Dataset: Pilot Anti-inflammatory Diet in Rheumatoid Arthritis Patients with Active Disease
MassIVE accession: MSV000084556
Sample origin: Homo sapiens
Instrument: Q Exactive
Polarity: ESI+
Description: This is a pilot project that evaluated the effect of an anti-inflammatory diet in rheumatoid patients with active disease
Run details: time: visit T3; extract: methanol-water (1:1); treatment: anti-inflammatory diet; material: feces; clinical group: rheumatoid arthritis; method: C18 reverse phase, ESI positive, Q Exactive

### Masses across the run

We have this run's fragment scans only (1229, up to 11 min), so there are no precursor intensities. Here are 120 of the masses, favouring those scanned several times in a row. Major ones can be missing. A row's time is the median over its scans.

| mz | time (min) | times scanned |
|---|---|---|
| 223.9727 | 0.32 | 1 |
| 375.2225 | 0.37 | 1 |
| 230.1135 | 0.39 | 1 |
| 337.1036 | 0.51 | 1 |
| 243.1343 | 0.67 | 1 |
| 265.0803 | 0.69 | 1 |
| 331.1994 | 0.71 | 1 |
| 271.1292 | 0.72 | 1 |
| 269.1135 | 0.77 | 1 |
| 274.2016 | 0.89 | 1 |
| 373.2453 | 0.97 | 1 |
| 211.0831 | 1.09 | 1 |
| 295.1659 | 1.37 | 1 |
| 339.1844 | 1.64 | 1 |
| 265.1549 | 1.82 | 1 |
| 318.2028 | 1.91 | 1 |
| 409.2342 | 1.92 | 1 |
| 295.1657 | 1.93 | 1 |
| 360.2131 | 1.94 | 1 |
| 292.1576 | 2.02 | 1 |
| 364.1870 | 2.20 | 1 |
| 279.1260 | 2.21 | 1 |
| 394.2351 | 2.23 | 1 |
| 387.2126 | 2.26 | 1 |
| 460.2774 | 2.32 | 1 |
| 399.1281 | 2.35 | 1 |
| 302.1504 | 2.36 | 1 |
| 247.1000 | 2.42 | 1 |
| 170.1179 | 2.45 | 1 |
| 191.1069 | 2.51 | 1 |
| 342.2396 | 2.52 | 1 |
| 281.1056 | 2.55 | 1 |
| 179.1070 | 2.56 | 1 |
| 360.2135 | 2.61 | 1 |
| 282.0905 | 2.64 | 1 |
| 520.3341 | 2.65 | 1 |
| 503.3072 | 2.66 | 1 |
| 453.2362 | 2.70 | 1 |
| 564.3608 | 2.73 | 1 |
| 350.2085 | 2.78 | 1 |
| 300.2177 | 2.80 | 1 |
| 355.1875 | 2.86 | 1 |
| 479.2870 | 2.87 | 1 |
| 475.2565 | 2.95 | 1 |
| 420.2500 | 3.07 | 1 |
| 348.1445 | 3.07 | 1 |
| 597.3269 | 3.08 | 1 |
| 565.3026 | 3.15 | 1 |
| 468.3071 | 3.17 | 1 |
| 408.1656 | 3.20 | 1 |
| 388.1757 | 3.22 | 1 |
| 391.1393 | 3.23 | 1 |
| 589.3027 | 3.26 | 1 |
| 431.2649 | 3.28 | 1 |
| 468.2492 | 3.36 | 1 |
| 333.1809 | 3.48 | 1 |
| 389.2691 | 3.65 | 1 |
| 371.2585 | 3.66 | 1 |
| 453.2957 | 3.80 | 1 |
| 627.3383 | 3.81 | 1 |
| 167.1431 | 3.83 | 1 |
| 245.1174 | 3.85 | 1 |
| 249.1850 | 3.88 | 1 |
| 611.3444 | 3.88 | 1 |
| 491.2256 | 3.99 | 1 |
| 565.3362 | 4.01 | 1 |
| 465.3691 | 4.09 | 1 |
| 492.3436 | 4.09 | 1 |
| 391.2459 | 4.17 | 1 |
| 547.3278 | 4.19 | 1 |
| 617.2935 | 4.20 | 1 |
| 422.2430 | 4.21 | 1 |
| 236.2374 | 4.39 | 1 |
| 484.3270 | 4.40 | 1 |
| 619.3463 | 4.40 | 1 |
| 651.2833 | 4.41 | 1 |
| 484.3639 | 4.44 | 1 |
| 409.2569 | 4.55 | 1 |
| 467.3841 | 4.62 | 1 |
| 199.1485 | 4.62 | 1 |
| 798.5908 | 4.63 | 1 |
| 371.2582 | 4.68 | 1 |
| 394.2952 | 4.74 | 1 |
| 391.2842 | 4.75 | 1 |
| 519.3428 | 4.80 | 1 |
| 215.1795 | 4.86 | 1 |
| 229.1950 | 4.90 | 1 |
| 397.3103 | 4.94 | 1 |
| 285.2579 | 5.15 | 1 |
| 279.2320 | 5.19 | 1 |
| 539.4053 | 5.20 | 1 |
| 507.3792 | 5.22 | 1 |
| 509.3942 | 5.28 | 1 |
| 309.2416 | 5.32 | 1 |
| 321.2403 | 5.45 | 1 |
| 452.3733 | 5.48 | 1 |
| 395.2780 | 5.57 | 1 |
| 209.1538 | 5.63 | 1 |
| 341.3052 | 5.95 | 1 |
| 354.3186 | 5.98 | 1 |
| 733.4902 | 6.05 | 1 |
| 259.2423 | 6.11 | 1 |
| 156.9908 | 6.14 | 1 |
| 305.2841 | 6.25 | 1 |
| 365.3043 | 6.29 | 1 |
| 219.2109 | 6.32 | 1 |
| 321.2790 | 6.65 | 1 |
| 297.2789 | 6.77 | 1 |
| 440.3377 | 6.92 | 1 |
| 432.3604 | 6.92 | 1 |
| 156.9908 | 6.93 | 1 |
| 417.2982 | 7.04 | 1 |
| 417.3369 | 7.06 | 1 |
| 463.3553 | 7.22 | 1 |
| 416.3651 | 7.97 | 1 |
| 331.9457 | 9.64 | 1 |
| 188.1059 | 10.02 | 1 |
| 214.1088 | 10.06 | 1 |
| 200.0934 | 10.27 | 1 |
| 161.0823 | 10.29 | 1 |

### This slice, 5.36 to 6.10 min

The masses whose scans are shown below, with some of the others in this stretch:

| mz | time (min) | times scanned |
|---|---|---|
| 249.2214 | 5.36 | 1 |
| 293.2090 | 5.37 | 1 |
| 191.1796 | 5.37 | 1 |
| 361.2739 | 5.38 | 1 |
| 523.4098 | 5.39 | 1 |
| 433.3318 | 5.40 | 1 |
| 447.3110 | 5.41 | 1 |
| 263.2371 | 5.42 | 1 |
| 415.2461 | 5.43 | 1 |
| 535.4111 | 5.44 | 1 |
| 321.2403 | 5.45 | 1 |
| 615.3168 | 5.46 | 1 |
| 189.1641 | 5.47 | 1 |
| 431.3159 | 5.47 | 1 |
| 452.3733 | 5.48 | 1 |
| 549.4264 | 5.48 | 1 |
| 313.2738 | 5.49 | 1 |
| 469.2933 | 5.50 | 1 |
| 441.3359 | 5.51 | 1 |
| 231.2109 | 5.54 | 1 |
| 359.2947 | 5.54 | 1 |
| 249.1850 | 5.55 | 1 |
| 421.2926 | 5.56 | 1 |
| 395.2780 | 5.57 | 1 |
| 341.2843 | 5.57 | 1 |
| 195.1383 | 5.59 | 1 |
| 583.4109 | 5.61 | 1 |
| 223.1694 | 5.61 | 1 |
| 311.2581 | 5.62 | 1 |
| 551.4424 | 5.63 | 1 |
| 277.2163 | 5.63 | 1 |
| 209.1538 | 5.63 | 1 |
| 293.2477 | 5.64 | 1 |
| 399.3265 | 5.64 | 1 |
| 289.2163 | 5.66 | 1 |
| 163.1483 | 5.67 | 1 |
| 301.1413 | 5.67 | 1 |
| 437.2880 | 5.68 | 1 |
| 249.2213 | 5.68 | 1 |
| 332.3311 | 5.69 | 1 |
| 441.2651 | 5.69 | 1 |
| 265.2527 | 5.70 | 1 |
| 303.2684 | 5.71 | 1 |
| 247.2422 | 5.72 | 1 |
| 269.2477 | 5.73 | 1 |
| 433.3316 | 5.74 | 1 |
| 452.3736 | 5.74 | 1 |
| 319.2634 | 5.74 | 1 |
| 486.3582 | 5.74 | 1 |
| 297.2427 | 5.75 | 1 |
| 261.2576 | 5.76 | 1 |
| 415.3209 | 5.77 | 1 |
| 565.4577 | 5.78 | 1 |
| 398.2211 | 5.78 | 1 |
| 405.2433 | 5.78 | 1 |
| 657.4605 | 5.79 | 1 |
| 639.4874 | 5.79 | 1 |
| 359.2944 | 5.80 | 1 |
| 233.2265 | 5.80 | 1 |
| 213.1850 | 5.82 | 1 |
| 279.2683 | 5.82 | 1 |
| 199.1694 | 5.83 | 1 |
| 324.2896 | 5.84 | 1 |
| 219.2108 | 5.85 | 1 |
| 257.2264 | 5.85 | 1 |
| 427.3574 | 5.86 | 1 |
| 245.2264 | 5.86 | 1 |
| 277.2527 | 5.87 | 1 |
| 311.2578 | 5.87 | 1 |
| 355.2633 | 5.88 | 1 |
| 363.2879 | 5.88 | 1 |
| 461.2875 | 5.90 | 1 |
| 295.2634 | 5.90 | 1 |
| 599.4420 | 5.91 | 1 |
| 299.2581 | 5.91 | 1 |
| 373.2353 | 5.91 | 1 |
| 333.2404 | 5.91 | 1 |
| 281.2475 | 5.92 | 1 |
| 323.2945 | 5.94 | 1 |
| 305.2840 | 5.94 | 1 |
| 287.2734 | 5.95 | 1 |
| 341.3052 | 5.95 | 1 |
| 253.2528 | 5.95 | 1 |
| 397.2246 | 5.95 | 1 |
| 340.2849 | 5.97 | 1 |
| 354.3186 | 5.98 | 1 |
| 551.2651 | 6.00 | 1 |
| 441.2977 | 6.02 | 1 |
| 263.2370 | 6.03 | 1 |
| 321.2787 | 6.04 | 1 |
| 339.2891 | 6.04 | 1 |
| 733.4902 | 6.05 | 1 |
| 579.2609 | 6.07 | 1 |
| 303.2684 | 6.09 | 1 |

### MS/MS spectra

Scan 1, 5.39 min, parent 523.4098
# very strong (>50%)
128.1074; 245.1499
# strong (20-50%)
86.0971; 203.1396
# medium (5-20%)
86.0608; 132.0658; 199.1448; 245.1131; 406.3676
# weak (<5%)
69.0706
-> Low-mass fragments fit 132.0658 C5H10NO3+, 128.1074 C7H14NO+, 86.0971 C5H12N+, 86.0608 C4H8NO+. Often a marker: 86.0971 (leucine or isoleucine immonium); isomers are possible. Ranked ion formulas (unconfirmed): C30H55N2O5+ 0.48. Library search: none.

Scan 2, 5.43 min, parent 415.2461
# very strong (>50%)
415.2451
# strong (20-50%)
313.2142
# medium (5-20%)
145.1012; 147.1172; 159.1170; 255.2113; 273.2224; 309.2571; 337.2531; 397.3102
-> C23H36NaO5+; most likely C23H36O5 as [M+Na]+. No structure assigned.
Peak assignments: 415.2451: precursor; 313.2142: C19H30NaO2+; 273.2224: C19H29O+; 255.2113: C19H27+; 159.1170: C12H15+; 147.1172: C11H15+; 145.1012: C11H13+

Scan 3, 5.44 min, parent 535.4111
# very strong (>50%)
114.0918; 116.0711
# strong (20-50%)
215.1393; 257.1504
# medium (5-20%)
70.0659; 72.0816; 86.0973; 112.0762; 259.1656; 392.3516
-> Tentative composition C31H55N2O5+.
Peak assignments: 259.1656: C12H23N2O4+; 257.1504: C12H21N2O4+; 215.1393: C10H19N2O3+; 116.0711: C5H10NO2+; 114.0918: C6H12NO+; 112.0762: C6H10NO+; 86.0973: C5H12N+; 72.0816: C4H10N+; 70.0659: C4H8N+

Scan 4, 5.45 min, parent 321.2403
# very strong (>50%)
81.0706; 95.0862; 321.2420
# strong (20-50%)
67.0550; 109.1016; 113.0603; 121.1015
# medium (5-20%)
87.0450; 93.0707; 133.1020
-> Tentative composition C18H34NaO3+.
Peak assignments: 321.2420: precursor; 133.1020: C10H13+; 121.1015: C9H13+; 113.0603: C6H9O2+; 109.1016: C8H13+; 95.0862: C7H11+; 93.0707: C7H9+; 87.0450: C4H7O2+; 81.0706: C6H9+; 67.0550: C5H7+

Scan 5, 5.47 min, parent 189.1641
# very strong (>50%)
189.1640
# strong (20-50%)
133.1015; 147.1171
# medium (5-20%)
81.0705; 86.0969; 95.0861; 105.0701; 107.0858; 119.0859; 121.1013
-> Precursor loses C3H6 to 147.1171, C4H8 to 133.1015, C5H8 to 121.1013. Low-mass fragments fit 147.1171 C11H15+, 133.1015 C10H13+, 121.1013 C9H13+, 119.0859 C9H11+, 107.0858 C8H11+, 105.0701 C8H9+, 95.0861 C7H11+, 81.0705 C6H9+. No formula scored well. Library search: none.

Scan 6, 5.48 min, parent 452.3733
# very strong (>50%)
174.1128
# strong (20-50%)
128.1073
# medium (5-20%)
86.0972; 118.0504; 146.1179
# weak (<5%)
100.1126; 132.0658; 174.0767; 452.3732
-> Tentative composition C27H50NO4+. This scan alone may not settle the call.
Peak assignments: 452.3732: precursor; 174.1128: C8H16NO3+

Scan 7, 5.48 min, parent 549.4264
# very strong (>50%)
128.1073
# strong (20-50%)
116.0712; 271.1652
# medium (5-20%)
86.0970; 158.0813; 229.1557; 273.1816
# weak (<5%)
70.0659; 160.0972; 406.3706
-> Ranked ion formulas (unconfirmed): C32H57N2O5+ 0.87. Under C32H57N2O5+: fragment formulas: 273.1816 C13H25N2O4+, 271.1652 C13H23N2O4+, 229.1557 C11H21N2O3+, 160.0972 C7H14NO3+, 158.0813 C7H12NO3+, 128.1073 C7H14NO+, 116.0712 C5H10NO2+, 86.0970 C5H12N+. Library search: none.

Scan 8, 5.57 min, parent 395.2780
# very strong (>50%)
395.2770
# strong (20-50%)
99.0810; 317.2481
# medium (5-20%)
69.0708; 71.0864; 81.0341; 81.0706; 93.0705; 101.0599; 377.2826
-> Low-mass fragments fit 101.0599 C5H9O2+, 99.0810 C6H11O+, 93.0705 C7H9+, 81.0706 C6H9+, 81.0341 C5H5O+. No formula scored well. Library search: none.

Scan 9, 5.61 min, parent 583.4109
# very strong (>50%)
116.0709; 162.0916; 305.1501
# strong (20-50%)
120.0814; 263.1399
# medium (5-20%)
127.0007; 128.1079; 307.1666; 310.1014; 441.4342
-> Low-mass fragments fit 128.1079 C7H14NO+, 120.0814 C8H10N+, 116.0709 C5H10NO2+. Often a marker: 120.0814 (phenylalanine immonium); isomers are possible. No formula scored well. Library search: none.

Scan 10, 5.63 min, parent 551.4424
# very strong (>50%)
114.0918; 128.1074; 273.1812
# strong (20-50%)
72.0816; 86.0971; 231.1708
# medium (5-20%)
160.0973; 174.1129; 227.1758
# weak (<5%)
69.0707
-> Ranked ion formulas (unconfirmed): C32H59N2O5+ 0.81. Under C32H59N2O5+: fragments: 273.1812 C13H25N2O4+, 231.1708 C11H23N2O3+, 227.1758 C12H23N2O2+, 174.1129 C8H16NO3+, 160.0973 C7H14NO3+, 128.1074 C7H14NO+, 114.0918 C6H12NO+, 86.0971 C5H12N+, 72.0816 C4H10N+, 69.0707 C5H9+. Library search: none.

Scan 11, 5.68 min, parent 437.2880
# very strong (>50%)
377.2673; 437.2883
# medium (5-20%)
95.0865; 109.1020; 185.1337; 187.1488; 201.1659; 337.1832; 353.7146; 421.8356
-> Tentative composition C23H42NaO6+.
Peak assignments: 437.2883: precursor; 377.2673: C21H38NaO4+; 187.1488: C14H19+; 185.1337: C14H17+; 109.1020: C8H13+; 95.0865: C7H11+

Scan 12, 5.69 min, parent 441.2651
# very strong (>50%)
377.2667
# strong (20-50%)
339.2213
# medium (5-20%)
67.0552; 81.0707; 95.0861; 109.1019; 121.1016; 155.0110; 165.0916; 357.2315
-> Tentative composition C27H37O5+. The call may need more than this one scan.

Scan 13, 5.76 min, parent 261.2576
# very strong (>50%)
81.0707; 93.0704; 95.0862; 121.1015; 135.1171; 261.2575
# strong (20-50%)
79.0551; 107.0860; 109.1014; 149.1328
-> The ion is C19H33+.
Peak assignments: 261.2575: precursor; 149.1328: C11H17+; 135.1171: C10H15+; 121.1015: C9H13+; 109.1014: C8H13+; 107.0860: C8H11+; 95.0862: C7H11+; 93.0704: C7H9+; 81.0707: C6H9+; 79.0551: C6H7+

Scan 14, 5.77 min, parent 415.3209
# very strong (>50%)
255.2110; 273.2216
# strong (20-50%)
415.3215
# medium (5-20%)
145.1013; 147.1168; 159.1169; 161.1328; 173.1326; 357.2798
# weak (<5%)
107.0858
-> The ion is C27H43O3+.
Peak assignments: 415.3215: precursor; 357.2798: C24H37O2+; 273.2216: C19H29O+; 255.2110: C19H27+; 173.1326: C13H17+; 161.1328: C12H17+; 159.1169: C12H15+; 147.1168: C11H15+; 145.1013: C11H13+; 107.0858: C8H11+

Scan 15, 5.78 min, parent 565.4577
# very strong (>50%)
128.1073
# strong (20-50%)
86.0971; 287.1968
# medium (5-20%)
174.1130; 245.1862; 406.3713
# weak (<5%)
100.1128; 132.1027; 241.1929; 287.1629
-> Ranked ion formulas (unconfirmed): C33H61N2O5+ 0.76. Under C33H61N2O5+: assigned product ions: 287.1968 C14H27N2O4+, 245.1862 C12H25N2O3+, 174.1130 C8H16NO3+, 128.1073 C7H14NO+, 86.0971 C5H12N+. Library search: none.

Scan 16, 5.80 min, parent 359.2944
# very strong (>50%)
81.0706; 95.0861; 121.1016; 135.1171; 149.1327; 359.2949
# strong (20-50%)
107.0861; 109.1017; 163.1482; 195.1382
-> Neutral formula C24H40O3 ([M+H-H2O]+); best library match Lithocholic acid, SMILES CC(CCC(=O)O)C1CCC2C3CCC4CC(O)CCC4(C)C3CCC12C. Belongs to Lipids and lipid-like molecules > Steroids and steroid derivatives.
Peak assignments: 359.2949: precursor; 195.1382: C12H19O2+; 163.1482: C12H19+; 149.1327: C11H17+; 135.1171: C10H15+; 121.1016: C9H13+; 109.1017: C8H13+; 107.0861: C8H11+; 95.0861: C7H11+; 81.0706: C6H9+

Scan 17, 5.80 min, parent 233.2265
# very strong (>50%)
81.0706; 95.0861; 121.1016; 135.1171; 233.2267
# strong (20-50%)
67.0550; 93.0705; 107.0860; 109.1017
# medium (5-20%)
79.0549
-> The ion is C17H29+.
Peak assignments: 233.2267: precursor; 135.1171: C10H15+; 121.1016: C9H13+; 109.1017: C8H13+; 107.0860: C8H11+; 95.0861: C7H11+; 93.0705: C7H9+; 81.0706: C6H9+; 79.0549: C6H7+; 67.0550: C5H7+

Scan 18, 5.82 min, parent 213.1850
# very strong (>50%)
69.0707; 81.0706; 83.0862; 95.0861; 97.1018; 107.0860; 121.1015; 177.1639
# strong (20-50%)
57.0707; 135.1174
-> The ion is C13H25O2+.
Peak assignments: 177.1639: C13H21+; 135.1174: C10H15+; 107.0860: C8H11+; 97.1018: C7H13+; 95.0861: C7H11+; 83.0862: C6H11+; 81.0706: C6H9+; 69.0707: C5H9+; 57.0707: C4H9+
Structure candidates, most likely first: 13-Hydroxytridecanoic acid, O=C(O)CCCCCCCCCCCCO as [M+H-H2O]+ (0.04); delta-Tridecalactone, CCCCCCCCC1CCCC(=O)O1 as [M+H]+ (0.04); 8-hydroxytridecanoic acid, CCCCCC(O)CCCCCCC(=O)O as [M+H-H2O]+ (0.03); other (0.89)

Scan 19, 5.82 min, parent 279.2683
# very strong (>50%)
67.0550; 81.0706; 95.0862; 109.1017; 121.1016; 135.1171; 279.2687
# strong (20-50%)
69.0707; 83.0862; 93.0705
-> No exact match. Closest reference: FA 18:1 ([M+H-H2O]+ 265.2526), shifted by +14.0157 (+CH2). Ion formula C19H35O+. Likely change: one more CH2 (methylated form or homolog).
Peak assignments: 279.2687: precursor; 135.1171: C10H15+; 121.1016: C9H13+; 109.1017: C8H13+; 95.0862: C7H11+; 93.0705: C7H9+; 83.0862: C6H11+; 81.0706: C6H9+; 69.0707: C5H9+; 67.0550: C5H7+

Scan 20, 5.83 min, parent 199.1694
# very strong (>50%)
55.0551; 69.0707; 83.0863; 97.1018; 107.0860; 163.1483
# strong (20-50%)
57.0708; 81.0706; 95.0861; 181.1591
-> The ion is C12H23O2+.
Peak assignments: 181.1591: C12H21O+; 163.1483: C12H19+; 107.0860: C8H11+; 97.1018: C7H13+; 95.0861: C7H11+; 83.0863: C6H11+; 81.0706: C6H9+; 69.0707: C5H9+; 57.0708: C4H9+; 55.0551: C4H7+

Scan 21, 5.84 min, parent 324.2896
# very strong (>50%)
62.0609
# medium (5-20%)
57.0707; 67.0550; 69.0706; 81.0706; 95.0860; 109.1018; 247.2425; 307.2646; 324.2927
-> Lipid NAE 18:2 (C20H37NO2, [M+H]+); chains and positions are not fixed.
Peak assignments: 324.2927: precursor; 307.2646: C20H35O2+; 247.2425: C18H31+; 109.1018: C8H13+; 95.0860: C7H11+; 81.0706: C6H9+; 69.0706: C5H9+; 67.0550: C5H7+; 62.0609: C2H8NO+; 57.0707: C4H9+

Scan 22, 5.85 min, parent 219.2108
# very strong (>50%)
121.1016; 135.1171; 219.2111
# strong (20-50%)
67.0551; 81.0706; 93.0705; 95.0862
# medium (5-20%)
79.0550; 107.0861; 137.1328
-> The ion is C16H27+.
Peak assignments: 219.2111: precursor; 137.1328: C10H17+; 135.1171: C10H15+; 121.1016: C9H13+; 107.0861: C8H11+; 95.0862: C7H11+; 93.0705: C7H9+; 81.0706: C6H9+; 79.0550: C6H7+; 67.0551: C5H7+

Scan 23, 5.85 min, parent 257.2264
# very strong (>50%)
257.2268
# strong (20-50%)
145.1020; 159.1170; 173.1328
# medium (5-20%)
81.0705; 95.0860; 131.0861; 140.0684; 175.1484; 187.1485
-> The ion is C19H29+.
Peak assignments: 257.2268: precursor; 187.1485: C14H19+; 175.1484: C13H19+; 173.1328: C13H17+; 159.1170: C12H15+; 145.1020: C11H13+; 131.0861: C10H11+; 95.0860: C7H11+; 81.0705: C6H9+

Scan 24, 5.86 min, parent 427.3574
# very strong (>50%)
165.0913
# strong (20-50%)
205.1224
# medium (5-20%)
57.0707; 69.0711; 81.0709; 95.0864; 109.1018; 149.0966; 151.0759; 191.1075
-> The ion is C29H47O2+.
Peak assignments: 205.1224: C13H17O2+; 191.1075: C12H15O2+; 165.0913: C10H13O2+; 151.0759: C9H11O2+; 149.0966: C10H13O+; 109.1018: C8H13+; 95.0864: C7H11+; 81.0709: C6H9+; 57.0707: C4H9+

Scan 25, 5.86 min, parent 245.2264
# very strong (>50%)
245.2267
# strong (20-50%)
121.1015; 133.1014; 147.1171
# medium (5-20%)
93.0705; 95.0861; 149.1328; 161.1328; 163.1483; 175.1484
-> The ion is C18H29+.
Peak assignments: 245.2267: precursor; 175.1484: C13H19+; 163.1483: C12H19+; 161.1328: C12H17+; 149.1328: C11H17+; 147.1171: C11H15+; 133.1014: C10H13+; 121.1015: C9H13+; 95.0861: C7H11+; 93.0705: C7H9+

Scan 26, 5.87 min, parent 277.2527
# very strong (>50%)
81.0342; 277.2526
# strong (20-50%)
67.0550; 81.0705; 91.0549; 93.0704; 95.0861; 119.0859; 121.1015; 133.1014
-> The ion is C19H33O+.
Peak assignments: 277.2526: precursor; 133.1014: C10H13+; 121.1015: C9H13+; 119.0859: C9H11+; 95.0861: C7H11+; 93.0704: C7H9+; 91.0549: C7H7+; 81.0705: C6H9+; 81.0342: C5H5O+; 67.0550: C5H7+

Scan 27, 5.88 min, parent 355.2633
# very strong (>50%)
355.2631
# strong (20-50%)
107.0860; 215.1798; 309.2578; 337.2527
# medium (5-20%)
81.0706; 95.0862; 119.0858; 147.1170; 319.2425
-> The ion is C24H35O2+. Class: Steroids and steroid derivatives.
Peak assignments: 355.2631: precursor; 337.2527: C24H33O+; 319.2425: C24H31+; 309.2578: C23H33+; 215.1798: C16H23+; 147.1170: C11H15+; 119.0858: C9H11+; 107.0860: C8H11+; 95.0862: C7H11+; 81.0706: C6H9+

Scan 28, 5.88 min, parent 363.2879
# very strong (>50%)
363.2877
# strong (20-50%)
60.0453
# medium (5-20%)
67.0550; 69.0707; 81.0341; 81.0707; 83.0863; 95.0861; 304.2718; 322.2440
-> The ion is C21H40NaO3+. Another ion of the same compound would help confirm this.
Peak assignments: 363.2877: precursor; 95.0861: C7H11+; 83.0863: C6H11+; 81.0707: C6H9+; 81.0341: C5H5O+; 69.0707: C5H9+; 67.0550: C5H7+

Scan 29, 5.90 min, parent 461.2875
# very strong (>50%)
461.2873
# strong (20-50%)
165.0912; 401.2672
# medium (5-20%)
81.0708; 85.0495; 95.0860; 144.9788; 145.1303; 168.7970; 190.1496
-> C25H42NaO6+; most likely C25H42O6 as [M+Na]+. No structure assigned.
Peak assignments: 461.2873: precursor; 401.2672: C23H38NaO4+; 165.0912: C10H13O2+; 95.0860: C7H11+; 81.0708: C6H9+

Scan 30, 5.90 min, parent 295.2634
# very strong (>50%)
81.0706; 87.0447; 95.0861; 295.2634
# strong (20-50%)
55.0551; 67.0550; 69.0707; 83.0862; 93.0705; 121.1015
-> The ion is C19H35O2+.
Peak assignments: 295.2634: precursor; 121.1015: C9H13+; 95.0861: C7H11+; 93.0705: C7H9+; 87.0447: C4H7O2+; 83.0862: C6H11+; 81.0706: C6H9+; 69.0707: C5H9+; 67.0550: C5H7+; 55.0551: C4H7+

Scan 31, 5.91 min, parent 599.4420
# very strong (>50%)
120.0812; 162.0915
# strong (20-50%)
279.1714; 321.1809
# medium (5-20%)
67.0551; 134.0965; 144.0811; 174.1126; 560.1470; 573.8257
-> Ranked ion formulas (unconfirmed): C36H59N2O5+ 0.54. Under C36H59N2O5+: assigned ions: 321.1809 C17H25N2O4+, 279.1714 C15H23N2O3+, 174.1126 C8H16NO3+, 162.0915 C10H12NO+, 144.0811 C10H10N+, 134.0965 C9H12N+, 120.0812 C8H10N+, 67.0551 C5H7+. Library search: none.

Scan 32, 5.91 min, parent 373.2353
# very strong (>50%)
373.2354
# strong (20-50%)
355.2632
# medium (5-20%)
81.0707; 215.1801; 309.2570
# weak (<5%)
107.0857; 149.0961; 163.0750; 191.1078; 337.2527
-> Tentative composition C21H34NaO4+. This scan alone may not settle the call.
Peak assignments: 373.2354: precursor; 215.1801: C16H23+; 191.1078: C12H15O2+; 163.0750: C10H11O2+; 149.0961: C10H13O+; 107.0857: C8H11+; 81.0707: C6H9+
Structure candidates for C21H34O4 [M+Na]+, most likely first: Tetrahydrocorticosterone, CC12CC(O)C3C(CCC4CC(O)CCC43C)C1CCC2C(=O)CO (0.20); other (0.80)

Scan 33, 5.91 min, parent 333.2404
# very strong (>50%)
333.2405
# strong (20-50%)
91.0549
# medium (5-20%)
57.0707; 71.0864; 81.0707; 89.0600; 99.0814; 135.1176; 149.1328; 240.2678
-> The ion is C19H34NaO3+. Another ion of the same compound would help confirm this.
Peak assignments: 333.2405: precursor; 149.1328: C11H17+; 135.1176: C10H15+; 99.0814: C6H11O+; 91.0549: C7H7+; 81.0707: C6H9+; 71.0864: C5H11+; 57.0707: C4H9+

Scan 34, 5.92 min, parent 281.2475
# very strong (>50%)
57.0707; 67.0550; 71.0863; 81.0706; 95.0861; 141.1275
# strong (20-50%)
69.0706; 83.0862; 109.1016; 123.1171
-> The ion is C18H33O2+. Class: Fatty Acyls.
Peak assignments: 141.1275: C9H17O+; 123.1171: C9H15+; 109.1016: C8H13+; 95.0861: C7H11+; 83.0862: C6H11+; 81.0706: C6H9+; 71.0863: C5H11+; 69.0706: C5H9+; 67.0550: C5H7+; 57.0707: C4H9+

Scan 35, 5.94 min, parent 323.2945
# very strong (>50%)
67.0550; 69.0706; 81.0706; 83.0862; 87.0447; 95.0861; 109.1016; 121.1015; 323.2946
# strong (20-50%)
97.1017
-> The ion is C21H39O2+. Class: Fatty Acyls.
Peak assignments: 323.2946: precursor; 121.1015: C9H13+; 109.1016: C8H13+; 97.1017: C7H13+; 95.0861: C7H11+; 87.0447: C4H7O2+; 83.0862: C6H11+; 81.0706: C6H9+; 69.0706: C5H9+; 67.0550: C5H7+

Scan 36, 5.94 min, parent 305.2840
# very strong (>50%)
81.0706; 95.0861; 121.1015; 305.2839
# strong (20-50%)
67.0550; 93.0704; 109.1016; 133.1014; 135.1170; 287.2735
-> The ion is C21H37O+.
Peak assignments: 305.2839: precursor; 287.2735: C21H35+; 135.1170: C10H15+; 133.1014: C10H13+; 121.1015: C9H13+; 109.1016: C8H13+; 95.0861: C7H11+; 93.0704: C7H9+; 81.0706: C6H9+; 67.0550: C5H7+

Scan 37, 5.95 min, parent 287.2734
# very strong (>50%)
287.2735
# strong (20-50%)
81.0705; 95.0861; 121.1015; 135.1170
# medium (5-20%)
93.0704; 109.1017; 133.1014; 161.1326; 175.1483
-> The ion is C21H35+.
Peak assignments: 287.2735: precursor; 175.1483: C13H19+; 161.1326: C12H17+; 135.1170: C10H15+; 133.1014: C10H13+; 121.1015: C9H13+; 109.1017: C8H13+; 95.0861: C7H11+; 93.0704: C7H9+; 81.0705: C6H9+

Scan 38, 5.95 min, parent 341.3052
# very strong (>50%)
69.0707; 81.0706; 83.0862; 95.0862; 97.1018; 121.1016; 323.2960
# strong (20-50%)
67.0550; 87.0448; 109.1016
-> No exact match. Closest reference: FA 22:1 ([M+H]+ 339.3258), shifted by +1.9793 (+O -CH2). Formula C21H40O3, [M+H]+. Treat the relationship as a lead only.
Peak assignments: 323.2960: C21H39O2+; 121.1016: C9H13+; 109.1016: C8H13+; 97.1018: C7H13+; 95.0862: C7H11+; 87.0448: C4H7O2+; 83.0862: C6H11+; 81.0706: C6H9+; 69.0707: C5H9+; 67.0550: C5H7+

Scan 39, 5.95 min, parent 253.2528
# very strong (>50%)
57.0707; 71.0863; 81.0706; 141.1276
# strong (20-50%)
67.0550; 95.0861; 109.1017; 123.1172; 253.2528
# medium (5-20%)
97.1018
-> The ion is C17H33O+. Class: Fatty Acyls.
Peak assignments: 253.2528: precursor; 141.1276: C9H17O+; 123.1172: C9H15+; 109.1017: C8H13+; 97.1018: C7H13+; 95.0861: C7H11+; 81.0706: C6H9+; 71.0863: C5H11+; 67.0550: C5H7+; 57.0707: C4H9+

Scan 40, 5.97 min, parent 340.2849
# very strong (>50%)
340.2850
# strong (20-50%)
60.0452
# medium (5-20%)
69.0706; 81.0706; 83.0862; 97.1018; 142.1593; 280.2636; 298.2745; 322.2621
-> C20H38NO3+; most likely C20H37NO3 as [M+H]+. No structure assigned. Class: Fatty Acyls.
Peak assignments: 340.2850: precursor; 298.2745: C18H36NO2+; 280.2636: C18H34NO+; 142.1593: C9H20N+; 97.1018: C7H13+; 83.0862: C6H11+; 81.0706: C6H9+; 69.0706: C5H9+; 60.0452: C2H6NO+

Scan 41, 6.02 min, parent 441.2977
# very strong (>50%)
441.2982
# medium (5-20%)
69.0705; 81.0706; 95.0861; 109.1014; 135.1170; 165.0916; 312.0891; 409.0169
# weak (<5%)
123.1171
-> C26H42NaO4+; most likely C26H42O4 as [M+Na]+. No structure assigned. Another ion of the same compound would help confirm this.
Peak assignments: 441.2982: precursor; 165.0916: C10H13O2+; 135.1170: C10H15+; 123.1171: C9H15+; 109.1014: C8H13+; 95.0861: C7H11+; 81.0706: C6H9+; 69.0705: C5H9+

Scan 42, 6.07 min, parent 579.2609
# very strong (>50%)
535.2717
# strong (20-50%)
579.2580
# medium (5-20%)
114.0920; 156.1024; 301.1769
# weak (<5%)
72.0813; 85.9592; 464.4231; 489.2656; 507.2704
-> Precursor loses CO2 to 535.2717. Ranked ion formulas (unconfirmed): C21H43N2O16+ 0.76. Under C21H43N2O16+: fragments: 535.2717 C20H43N2O14+, 489.2656 C19H41N2O12+, 301.1769 C14H25N2O5+, 156.1024 C8H14NO2+, 114.0920 C6H12NO+. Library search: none.

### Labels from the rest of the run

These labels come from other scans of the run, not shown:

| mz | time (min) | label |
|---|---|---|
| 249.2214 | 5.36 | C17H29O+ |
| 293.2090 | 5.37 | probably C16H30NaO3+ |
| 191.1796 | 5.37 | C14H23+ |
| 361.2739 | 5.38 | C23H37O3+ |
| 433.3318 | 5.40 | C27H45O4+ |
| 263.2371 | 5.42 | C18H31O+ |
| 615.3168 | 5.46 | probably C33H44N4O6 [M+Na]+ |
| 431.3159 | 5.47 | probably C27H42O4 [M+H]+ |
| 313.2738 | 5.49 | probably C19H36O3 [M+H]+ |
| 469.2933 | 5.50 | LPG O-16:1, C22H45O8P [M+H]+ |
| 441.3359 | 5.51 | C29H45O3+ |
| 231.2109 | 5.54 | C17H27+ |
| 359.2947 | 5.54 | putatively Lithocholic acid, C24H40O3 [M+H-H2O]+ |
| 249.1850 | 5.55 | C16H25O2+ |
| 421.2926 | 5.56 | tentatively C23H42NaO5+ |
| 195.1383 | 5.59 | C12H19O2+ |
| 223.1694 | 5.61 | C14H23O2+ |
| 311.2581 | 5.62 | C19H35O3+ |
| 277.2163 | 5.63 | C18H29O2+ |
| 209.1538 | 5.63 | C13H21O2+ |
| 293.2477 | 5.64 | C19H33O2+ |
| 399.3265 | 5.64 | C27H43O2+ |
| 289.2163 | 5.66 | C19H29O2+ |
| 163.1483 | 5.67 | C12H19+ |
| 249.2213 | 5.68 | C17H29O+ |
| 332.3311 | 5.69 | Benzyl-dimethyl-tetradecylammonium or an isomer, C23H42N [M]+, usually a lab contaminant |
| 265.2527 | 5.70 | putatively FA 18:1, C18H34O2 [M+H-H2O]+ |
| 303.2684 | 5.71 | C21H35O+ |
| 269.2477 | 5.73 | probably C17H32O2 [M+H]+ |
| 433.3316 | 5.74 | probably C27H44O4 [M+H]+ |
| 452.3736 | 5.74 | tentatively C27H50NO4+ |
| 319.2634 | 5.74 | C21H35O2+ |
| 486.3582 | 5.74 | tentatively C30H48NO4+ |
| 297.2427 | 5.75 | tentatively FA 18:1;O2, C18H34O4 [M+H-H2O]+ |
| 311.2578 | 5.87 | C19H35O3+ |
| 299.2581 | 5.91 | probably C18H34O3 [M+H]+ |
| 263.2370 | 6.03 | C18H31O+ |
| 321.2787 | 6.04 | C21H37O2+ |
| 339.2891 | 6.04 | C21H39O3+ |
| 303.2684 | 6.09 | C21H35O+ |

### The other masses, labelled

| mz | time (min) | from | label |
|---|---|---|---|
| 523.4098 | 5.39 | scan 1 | unlabelled |
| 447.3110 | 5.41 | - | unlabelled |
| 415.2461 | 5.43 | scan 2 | probably C23H36O5 [M+Na]+ |
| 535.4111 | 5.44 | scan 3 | tentatively C31H55N2O5+ |
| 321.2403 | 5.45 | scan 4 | tentatively C18H34NaO3+ |
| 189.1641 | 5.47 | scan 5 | unlabelled |
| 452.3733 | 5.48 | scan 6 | tentatively C27H50NO4+ |
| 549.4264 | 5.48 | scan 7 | unlabelled |
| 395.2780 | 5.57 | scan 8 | unlabelled |
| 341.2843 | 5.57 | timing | probably [M+H-2H2O]+ of the molecule that gives 359.2947 (putatively Lithocholic acid) |
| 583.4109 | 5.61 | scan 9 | unlabelled |
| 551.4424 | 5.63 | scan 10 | unlabelled |
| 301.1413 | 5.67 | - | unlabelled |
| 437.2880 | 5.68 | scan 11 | tentatively C23H42NaO6+ |
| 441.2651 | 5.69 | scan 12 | tentatively C27H37O5+ |
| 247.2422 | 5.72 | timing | probably [M+H-2H2O]+ of the molecule that gives 265.2527 (putatively FA 18:1) |
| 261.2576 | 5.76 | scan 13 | C19H33+ |
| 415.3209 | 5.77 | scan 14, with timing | probably [M+H-H2O]+ of the molecule that gives 433.3316 (C27H44O4) |
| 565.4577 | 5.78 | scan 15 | unlabelled |
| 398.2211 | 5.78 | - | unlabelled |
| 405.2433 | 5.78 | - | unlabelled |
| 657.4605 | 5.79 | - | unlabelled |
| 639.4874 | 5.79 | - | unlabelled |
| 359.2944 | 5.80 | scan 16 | putatively Lithocholic acid, C24H40O3 [M+H-H2O]+ |
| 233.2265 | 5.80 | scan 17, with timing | probably [M+H-2H2O]+ of the molecule that gives 269.2477 (C17H32O2) |
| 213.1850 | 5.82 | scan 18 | C13H25O2+ |
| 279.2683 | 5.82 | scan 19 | C19H35O+ |
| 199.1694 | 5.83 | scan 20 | C12H23O2+ |
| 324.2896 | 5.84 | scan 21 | NAE 18:2, C20H37NO2 [M+H]+ |
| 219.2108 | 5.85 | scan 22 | C16H27+ |
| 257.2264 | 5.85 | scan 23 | C19H29+ |
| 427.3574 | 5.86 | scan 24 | C29H47O2+ |
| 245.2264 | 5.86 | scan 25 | C18H29+ |
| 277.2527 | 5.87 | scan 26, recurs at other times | C19H33O+ (perhaps background, or a peak's tail) |
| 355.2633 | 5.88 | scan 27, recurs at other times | C24H35O2+ (perhaps background, or a peak's tail) |
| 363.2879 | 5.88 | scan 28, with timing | probably [M+Na]+ of the molecule that gives 341.3052 (C21H40O3) |
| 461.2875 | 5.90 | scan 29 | probably C25H42O6 [M+Na]+ |
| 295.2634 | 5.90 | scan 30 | C19H35O2+ |
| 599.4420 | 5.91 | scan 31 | unlabelled |
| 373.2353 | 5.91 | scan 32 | tentatively C21H34NaO4+ |
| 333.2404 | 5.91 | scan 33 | probably C19H34NaO3+ |
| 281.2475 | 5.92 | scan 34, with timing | probably [M+H-H2O]+ of the molecule that gives 299.2581 (C18H34O3) |
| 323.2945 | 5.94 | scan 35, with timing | probably [M+H-H2O]+ of the molecule that gives 341.3052 (C21H40O3) |
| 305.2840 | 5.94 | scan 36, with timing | probably [M+H-2H2O]+ of the molecule that gives 341.3052 (C21H40O3) |
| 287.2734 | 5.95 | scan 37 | C21H35+ |
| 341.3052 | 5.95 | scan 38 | probably C21H40O3 [M+H]+ |
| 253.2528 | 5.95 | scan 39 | C17H33O+ |
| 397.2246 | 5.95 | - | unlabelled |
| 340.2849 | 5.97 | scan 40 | probably C20H37NO3 [M+H]+ |
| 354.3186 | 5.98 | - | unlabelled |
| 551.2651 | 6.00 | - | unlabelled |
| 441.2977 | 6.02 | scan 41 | probably C26H42O4 [M+Na]+ |
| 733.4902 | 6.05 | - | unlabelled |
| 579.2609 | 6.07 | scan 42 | unlabelled |

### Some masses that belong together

- At 5.54 min, 2 masses probably come from one molecule, putatively Lithocholic acid (C24H40O3): 359.2947 [M+H-H2O]+ and 341.2843 [M+H-2H2O]+.
- At 5.70 min, 2 masses probably come from one molecule, putatively FA 18:1 (C18H34O2): 265.2527 [M+H-H2O]+ and 247.2422 [M+H-2H2O]+.
- At 5.73 min, 2 masses probably come from one molecule, C17H32O2: 269.2477 [M+H]+ and 233.2265 [M+H-2H2O]+.
- At 5.74 min, 2 masses probably come from one molecule, C27H44O4: 433.3316 [M+H]+ and 415.3209 [M+H-H2O]+.
- At 5.91 min, 2 masses probably come from one molecule, C18H34O3: 299.2581 [M+H]+ and 281.2475 [M+H-H2O]+.
- At 5.95 min, 4 masses probably come from one molecule, C21H40O3: 341.3052 [M+H]+, 363.2879 [M+Na]+, 323.2945 [M+H-H2O]+ and 305.2840 [M+H-2H2O]+.